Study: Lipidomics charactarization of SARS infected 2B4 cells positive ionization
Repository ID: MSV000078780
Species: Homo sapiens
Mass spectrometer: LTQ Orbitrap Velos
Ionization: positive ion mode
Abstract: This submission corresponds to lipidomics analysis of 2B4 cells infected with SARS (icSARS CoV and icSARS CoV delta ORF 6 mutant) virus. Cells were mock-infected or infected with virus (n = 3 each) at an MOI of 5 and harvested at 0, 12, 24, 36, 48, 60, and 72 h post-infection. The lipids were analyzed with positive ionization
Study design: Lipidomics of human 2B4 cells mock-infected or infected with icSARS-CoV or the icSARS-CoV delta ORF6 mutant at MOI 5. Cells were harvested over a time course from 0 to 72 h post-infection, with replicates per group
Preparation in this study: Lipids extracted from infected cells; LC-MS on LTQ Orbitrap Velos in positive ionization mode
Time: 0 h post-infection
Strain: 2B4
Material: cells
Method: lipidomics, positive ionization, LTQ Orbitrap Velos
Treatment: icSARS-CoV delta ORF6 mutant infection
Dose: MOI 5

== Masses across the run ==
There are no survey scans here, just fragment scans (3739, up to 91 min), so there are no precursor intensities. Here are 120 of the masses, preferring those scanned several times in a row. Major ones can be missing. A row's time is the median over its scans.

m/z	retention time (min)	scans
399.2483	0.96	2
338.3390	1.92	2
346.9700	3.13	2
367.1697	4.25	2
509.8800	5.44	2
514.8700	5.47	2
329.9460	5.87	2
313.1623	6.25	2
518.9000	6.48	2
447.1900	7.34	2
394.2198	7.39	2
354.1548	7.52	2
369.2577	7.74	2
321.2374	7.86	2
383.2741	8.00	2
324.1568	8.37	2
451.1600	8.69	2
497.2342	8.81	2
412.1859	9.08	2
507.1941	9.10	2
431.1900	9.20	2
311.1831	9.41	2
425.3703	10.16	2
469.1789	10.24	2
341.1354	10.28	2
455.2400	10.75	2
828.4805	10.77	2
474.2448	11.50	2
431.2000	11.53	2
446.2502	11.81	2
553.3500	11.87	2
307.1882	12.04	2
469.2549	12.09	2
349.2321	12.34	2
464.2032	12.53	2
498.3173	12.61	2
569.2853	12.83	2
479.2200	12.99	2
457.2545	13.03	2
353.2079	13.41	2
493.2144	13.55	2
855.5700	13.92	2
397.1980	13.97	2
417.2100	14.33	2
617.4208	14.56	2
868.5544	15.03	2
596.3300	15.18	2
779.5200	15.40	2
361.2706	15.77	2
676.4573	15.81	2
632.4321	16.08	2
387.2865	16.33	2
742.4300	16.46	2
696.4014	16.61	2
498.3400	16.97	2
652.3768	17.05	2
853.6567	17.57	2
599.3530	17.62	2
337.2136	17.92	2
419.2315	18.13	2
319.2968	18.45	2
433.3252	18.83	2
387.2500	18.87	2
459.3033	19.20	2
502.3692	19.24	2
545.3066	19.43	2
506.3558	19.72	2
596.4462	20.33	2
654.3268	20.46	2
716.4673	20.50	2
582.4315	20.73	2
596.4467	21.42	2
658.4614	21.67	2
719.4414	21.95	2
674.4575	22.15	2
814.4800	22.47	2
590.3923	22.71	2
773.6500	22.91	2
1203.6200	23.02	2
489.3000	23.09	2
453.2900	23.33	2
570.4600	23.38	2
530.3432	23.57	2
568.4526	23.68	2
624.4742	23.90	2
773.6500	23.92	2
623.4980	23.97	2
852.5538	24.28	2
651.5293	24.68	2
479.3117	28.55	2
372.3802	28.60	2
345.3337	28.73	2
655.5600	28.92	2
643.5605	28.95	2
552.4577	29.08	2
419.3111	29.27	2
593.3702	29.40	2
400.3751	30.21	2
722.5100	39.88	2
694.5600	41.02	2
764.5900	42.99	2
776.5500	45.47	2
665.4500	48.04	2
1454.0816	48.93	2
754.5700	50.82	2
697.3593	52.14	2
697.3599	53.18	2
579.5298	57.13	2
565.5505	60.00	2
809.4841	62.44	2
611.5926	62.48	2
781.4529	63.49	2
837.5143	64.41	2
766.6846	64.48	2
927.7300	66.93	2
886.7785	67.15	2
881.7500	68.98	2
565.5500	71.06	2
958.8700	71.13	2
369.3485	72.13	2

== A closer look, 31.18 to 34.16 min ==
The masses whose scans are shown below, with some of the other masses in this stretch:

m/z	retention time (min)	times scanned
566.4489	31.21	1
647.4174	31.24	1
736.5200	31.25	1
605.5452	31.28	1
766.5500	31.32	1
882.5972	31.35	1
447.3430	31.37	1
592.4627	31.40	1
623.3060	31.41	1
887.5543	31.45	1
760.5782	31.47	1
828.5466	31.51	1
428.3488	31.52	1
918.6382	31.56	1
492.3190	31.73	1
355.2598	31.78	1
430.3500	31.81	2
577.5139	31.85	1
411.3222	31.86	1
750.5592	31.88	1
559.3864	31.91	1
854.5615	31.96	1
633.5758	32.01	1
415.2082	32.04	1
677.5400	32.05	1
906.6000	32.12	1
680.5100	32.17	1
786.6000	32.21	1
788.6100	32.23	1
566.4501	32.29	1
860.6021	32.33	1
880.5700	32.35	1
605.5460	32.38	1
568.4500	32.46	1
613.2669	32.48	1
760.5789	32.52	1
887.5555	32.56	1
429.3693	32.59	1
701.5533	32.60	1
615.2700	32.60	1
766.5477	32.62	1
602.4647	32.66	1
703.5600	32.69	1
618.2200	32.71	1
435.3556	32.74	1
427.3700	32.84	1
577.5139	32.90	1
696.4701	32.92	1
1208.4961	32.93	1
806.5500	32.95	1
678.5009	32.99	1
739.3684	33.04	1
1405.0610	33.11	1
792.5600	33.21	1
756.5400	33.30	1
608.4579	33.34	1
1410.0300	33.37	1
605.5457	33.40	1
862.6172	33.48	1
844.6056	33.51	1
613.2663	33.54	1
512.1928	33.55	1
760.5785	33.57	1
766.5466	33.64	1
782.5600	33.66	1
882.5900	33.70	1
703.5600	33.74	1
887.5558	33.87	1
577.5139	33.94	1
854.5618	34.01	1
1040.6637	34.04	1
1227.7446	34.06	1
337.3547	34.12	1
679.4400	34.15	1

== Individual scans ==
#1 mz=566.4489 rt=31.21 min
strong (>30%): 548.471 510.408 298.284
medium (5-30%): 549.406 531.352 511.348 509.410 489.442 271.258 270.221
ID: Tentative composition C30H65NO6P+. A better scan would help confirm this.

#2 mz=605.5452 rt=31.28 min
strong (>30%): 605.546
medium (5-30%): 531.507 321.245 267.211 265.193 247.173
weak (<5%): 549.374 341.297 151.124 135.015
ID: Composition C39H73O4+; not identified further. A better scan would help confirm this.

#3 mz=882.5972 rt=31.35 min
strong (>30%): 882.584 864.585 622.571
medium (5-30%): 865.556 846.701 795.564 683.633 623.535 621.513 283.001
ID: Tentative composition C45H89NO13P+. Another ion of the same compound would help confirm this.

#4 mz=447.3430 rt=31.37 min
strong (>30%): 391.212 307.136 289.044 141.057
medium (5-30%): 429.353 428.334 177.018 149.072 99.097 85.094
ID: Tentative composition C28H47O4+. Some main peaks are unassigned, so the spectrum may be mixed.

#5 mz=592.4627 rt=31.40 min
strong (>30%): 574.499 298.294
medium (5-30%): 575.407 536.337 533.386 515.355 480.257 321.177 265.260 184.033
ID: Tentative composition C32H67NO6P+. A better scan would help confirm this.

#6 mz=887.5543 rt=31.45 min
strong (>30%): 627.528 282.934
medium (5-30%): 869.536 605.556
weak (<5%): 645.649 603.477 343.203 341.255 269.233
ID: Ion C45H85NaO13P+, likely [M+Na]+ of C45H85O13P; structure open. Confidence 0.93. Class: Glycerophospholipids. A better scan would help confirm this.

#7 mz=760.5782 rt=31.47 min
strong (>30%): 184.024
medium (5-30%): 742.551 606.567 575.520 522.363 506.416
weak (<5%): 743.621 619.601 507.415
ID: Composition C42H83NO8P+; not identified further. A better scan would help confirm this.

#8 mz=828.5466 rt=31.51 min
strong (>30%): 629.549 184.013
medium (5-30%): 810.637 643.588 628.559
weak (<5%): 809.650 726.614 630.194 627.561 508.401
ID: Tentative composition C48H79NO8P+. Confidence 0.58.
Assigned peaks:
  629.549: C44H71NO+•

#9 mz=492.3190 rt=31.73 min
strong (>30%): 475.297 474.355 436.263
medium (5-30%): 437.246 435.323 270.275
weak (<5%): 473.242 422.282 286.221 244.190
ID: Tentative composition C28H47NO4P+. Another ion of the same compound would help confirm this.

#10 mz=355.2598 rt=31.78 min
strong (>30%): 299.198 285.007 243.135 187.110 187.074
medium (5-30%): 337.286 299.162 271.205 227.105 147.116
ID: Tentative composition C24H35O2+. A better scan would help confirm this. Confidence 0.73.
Assigned peaks:
  147.116: C11H15+
  187.074: C12H11O2+
  187.110: C13H15O+
  227.105: C15H15O2+
  243.135: C16H19O2+
  271.205: C19H27O+ (loss of C5H8O)
  299.198: C20H27O2+ (loss of C4H8)

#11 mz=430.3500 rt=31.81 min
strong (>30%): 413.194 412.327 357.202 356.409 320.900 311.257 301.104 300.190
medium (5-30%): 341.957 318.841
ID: Tentative composition C24H48NO5+. Some main peaks are unassigned, so the spectrum may be mixed.

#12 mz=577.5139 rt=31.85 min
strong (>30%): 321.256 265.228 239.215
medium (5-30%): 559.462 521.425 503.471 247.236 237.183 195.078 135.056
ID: Composition C37H69O4+; not identified further. A better scan would help confirm this.

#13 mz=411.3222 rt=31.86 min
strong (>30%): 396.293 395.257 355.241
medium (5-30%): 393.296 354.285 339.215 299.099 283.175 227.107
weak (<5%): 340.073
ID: Tentative composition C28H43O2+. A better scan would help confirm this. Some main peaks are unassigned, so the spectrum may be mixed.

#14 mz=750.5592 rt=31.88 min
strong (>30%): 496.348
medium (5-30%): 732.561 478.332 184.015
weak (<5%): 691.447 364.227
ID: Tentatively the lipid PC 32:0;O (C40H80NO9P, [M+H]+). A better scan would help confirm this. Confidence 0.63.
Assigned peaks:
  184.015: C7H7NO3P+

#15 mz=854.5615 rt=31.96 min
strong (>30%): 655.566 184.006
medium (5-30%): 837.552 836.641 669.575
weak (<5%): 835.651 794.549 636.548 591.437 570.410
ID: Tentatively the lipid PC 42:10 (C50H80NO8P, [M+H]+). A better scan would help confirm this. Confidence 0.66.
Assigned peaks:
  655.566: C46H73NO+•
  669.575: C44H77O4+

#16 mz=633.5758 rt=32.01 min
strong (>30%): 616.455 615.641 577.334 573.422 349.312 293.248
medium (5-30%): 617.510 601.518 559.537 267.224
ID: Tentative composition C41H77O4+. A better scan would help confirm this.

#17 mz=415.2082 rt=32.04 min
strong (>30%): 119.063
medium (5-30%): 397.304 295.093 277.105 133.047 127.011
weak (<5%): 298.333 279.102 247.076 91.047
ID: Tentative composition C24H31O6+. A better scan would help confirm this. Some main peaks are unassigned, so the spectrum may be mixed.

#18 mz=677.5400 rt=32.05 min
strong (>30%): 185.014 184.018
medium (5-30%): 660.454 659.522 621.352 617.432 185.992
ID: Tentative composition C43H74NaO4+. Another ion of the same compound would help confirm this. Some main peaks are unassigned, so the spectrum may be mixed.

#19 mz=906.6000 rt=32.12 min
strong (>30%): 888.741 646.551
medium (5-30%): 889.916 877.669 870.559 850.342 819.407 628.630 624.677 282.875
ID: Tentative composition C47H89NO13P+. Some main peaks are unassigned, so the spectrum may be mixed.

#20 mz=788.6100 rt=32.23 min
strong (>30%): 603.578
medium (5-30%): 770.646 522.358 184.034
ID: Tentative composition C44H87NO8P+. A better scan would help confirm this. Confidence 0.72.
Assigned peaks:
  603.578: C37H80O3P+

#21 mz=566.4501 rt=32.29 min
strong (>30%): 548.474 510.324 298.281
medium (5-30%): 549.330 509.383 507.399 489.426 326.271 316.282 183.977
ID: Composition C30H65NO6P+; not identified further. A better scan would help confirm this. Some main peaks are unassigned, so the spectrum may be mixed.

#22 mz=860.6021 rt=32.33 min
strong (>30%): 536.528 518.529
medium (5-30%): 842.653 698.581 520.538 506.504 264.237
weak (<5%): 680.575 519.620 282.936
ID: Composition C46H86NO13+; not identified further. A better scan would help confirm this.

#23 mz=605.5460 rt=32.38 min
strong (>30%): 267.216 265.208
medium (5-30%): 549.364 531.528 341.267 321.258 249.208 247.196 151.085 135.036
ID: Tentative composition C39H73O4+. A better scan would help confirm this.

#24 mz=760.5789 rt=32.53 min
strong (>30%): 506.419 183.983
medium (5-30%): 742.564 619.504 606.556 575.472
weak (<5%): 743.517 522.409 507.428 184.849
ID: Composition C42H83NO8P+; not identified further. A better scan would help confirm this. Some main peaks are unassigned, so the spectrum may be mixed.

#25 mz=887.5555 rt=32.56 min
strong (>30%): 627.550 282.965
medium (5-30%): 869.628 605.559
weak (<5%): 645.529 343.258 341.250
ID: Ion C47H84O13P+, likely [M+H]+ of C47H83O13P; structure open. A better scan would help confirm this. Confidence 0.78.
Assigned peaks:
  627.550: C38H75O6+

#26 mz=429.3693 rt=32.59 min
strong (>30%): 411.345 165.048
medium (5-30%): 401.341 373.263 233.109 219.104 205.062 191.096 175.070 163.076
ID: Tentative composition C29H49O2+. A better scan would help confirm this. Some main peaks are unassigned, so the spectrum may be mixed.

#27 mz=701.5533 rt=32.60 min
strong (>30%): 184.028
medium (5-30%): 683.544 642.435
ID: Ion C39H78N2O6P+, likely [M+H]+ of C39H77N2O6P; structure open. Confidence 0.71.
Assigned peaks:
  184.028: C8H9O3P+•
  683.544: C39H76N2O5P+ (loss of H2O)

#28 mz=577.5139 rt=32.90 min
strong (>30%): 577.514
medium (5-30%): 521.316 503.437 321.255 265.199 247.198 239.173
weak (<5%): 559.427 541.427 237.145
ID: Composition C37H69O4+; not identified further. A better scan would help confirm this.

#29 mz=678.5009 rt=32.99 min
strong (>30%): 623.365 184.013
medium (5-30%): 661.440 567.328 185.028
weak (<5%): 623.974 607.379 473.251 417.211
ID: Composition C36H73NO8P+; not identified further.

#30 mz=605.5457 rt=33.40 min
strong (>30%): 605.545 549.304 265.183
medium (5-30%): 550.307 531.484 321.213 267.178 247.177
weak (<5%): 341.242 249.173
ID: Composition C39H73O4+; not identified further. A better scan would help confirm this.

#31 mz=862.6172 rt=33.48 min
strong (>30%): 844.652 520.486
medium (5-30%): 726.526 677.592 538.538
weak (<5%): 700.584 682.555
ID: Tentative composition C46H88NO13+. A better scan would help confirm this. Some main peaks are unassigned, so the spectrum may be mixed.

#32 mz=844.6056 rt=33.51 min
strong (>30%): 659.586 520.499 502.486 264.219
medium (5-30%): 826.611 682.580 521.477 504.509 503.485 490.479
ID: Tentative composition C46H86NO12+. A better scan would help confirm this.

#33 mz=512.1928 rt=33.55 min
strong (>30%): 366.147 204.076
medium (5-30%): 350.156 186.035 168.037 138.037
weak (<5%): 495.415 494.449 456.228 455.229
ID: Tentatively globo-H, CC(=O)NC1C(O)OC(CO)C(O)C1OC1OC(CO)C(O)C(O)C1OC1OC(C)C(O)C(O)C1O or a related isomer (C20H35NO15, [M+H-H2O]+). Confidence 0.52. Class: Organooxygen compounds. A better scan would help confirm this.
Assigned peaks:
  204.076: C12H12O3+•
  350.156: C18H24NO6+
Candidates for C20H35NO15 [M+H-H2O]+, with the chance of each:
  globo-H, CC(=O)NC1C(O)OC(CO)C(O)C1OC1OC(CO)C(O)C(O)C1OC1OC(C)C(O)C(O)C1O: 28%
  Glycan Le-X Trisaccharide, CC(=O)NC1C(O)OC(CO)C(OC2OC(CO)C(O)C(O)C2O)C1OC1OC(C)C(O)C(O)C1O: 7%
  Glycan Le-A Trisaccharide, CC(=O)NC1C(O)OC(CO)C(OC2OC(C)C(O)C(O)C2O)C1OC1OC(CO)C(O)C(O)C1O: 5%
  not listed: 60%

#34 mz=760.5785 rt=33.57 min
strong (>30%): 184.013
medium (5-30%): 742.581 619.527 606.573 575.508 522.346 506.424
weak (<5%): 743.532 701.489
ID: Tentatively the lipid PA 39:2 (C42H79O8P, [M+NH4]+). A better scan would help confirm this. Confidence 0.69.
Assigned peaks:
  619.527: C39H71O5+

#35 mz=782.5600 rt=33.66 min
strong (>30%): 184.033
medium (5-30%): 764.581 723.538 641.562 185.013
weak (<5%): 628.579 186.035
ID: Tentatively the lipid PE 37:1 (C42H82NO8P, [M+Na]+). Another ion of the same compound would help confirm this. Confidence 0.63.

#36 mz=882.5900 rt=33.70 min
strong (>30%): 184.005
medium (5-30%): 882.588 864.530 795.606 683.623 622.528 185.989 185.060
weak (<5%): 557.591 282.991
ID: Tentative composition C52H85NO8P+. A better scan would help confirm this. Confidence 0.72.

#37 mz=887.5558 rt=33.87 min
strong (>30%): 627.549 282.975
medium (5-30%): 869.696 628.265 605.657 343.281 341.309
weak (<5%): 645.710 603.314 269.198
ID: Likely the lipid PI 38:4 (C47H83O13P, [M+H]+). A better scan would help confirm this. Confidence 0.71.
Assigned peaks:
  343.281: C20H39O4+
  627.549: C38H75O6+

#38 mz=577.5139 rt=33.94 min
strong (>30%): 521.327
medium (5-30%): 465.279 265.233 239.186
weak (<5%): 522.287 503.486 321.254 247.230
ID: Composition C37H69O4+; not identified further. A better scan would help confirm this. Some main peaks are unassigned, so the spectrum may be mixed.

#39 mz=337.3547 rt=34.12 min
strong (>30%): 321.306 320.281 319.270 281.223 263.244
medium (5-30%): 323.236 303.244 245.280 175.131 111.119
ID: Tentative composition C22H45N2+. A better scan would help confirm this. Some main peaks are unassigned, so the spectrum may be mixed.

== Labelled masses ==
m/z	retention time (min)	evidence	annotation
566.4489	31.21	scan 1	tentatively C30H65NO6P+
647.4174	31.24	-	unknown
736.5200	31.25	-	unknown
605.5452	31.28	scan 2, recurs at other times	probably C39H73O4+ (perhaps background, or a peak's tail)
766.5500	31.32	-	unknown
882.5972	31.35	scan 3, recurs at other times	tentatively C45H89NO13P+ (perhaps background, or a peak's tail)
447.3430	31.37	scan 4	tentatively C28H47O4+ (the spectrum may be mixed)
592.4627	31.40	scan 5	tentatively C32H67NO6P+
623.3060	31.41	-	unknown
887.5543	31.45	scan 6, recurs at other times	probably C45H85O13P [M+Na]+ (perhaps background, or a peak's tail)
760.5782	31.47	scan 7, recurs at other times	probably C42H83NO8P+ (perhaps background, or a peak's tail)
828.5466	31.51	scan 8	tentatively C48H79NO8P+
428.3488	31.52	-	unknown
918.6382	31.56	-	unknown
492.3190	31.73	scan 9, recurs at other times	tentatively C28H47NO4P+ (perhaps background, or a peak's tail)
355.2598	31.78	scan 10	tentatively C24H35O2+
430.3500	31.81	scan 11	tentatively C24H48NO5+ (the spectrum may be mixed)
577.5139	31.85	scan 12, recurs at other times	probably C37H69O4+ (perhaps background, or a peak's tail)
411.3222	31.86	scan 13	tentatively C28H43O2+ (the spectrum may be mixed)
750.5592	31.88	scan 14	tentatively PC 32:0;O, C40H80NO9P [M+H]+
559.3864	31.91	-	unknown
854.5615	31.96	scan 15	tentatively PC 42:10, C50H80NO8P [M+H]+
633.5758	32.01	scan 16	tentatively C41H77O4+
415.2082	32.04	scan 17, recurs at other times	tentatively C24H31O6+ (the spectrum may be mixed) (perhaps background, or a peak's tail)
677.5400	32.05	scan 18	tentatively C43H74NaO4+ (the spectrum may be mixed)
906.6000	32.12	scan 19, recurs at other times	tentatively C47H89NO13P+ (the spectrum may be mixed) (perhaps background, or a peak's tail)
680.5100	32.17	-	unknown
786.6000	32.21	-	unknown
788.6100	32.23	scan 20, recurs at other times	tentatively C44H87NO8P+ (perhaps background, or a peak's tail)
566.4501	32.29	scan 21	probably C30H65NO6P+ (the spectrum may be mixed)
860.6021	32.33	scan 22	probably C46H86NO13+
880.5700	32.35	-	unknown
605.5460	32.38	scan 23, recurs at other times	tentatively C39H73O4+ (perhaps background, or a peak's tail)
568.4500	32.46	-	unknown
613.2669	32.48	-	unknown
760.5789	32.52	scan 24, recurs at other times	probably C42H83NO8P+ (the spectrum may be mixed) (perhaps background, or a peak's tail)
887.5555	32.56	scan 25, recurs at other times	probably C47H83O13P [M+H]+ (perhaps background, or a peak's tail)
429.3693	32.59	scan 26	tentatively C29H49O2+ (the spectrum may be mixed)
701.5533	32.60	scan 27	probably C39H77N2O6P [M+H]+
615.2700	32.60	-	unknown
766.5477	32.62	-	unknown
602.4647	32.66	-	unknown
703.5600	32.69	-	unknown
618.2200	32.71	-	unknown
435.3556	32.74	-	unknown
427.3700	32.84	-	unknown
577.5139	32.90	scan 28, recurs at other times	probably C37H69O4+ (perhaps background, or a peak's tail)
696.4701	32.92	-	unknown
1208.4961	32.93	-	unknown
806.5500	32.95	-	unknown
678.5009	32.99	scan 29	probably C36H73NO8P+
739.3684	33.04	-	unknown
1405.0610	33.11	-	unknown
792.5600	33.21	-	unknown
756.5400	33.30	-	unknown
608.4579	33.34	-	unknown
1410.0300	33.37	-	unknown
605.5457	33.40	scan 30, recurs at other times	probably C39H73O4+ (perhaps background, or a peak's tail)
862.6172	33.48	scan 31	tentatively C46H88NO13+ (the spectrum may be mixed)
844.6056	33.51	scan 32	tentatively C46H86NO12+
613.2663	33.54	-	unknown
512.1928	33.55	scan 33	tentatively globo-H or an isomer, C20H35NO15 [M+H-H2O]+
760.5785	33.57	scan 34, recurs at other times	tentatively PA 39:2, C42H79O8P [M+NH4]+ (perhaps background, or a peak's tail)
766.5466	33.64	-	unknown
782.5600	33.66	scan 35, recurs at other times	tentatively PE 37:1, C42H82NO8P [M+Na]+ (perhaps background, or a peak's tail)
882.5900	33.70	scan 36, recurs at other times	tentatively C52H85NO8P+ (perhaps background, or a peak's tail)
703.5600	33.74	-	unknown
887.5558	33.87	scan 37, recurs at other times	likely PI 38:4, C47H83O13P [M+H]+ (perhaps background, or a peak's tail)
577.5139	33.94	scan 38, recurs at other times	probably C37H69O4+ (the spectrum may be mixed) (perhaps background, or a peak's tail)
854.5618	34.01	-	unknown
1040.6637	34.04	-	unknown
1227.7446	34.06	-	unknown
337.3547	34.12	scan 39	tentatively C22H45N2+ (the spectrum may be mixed)
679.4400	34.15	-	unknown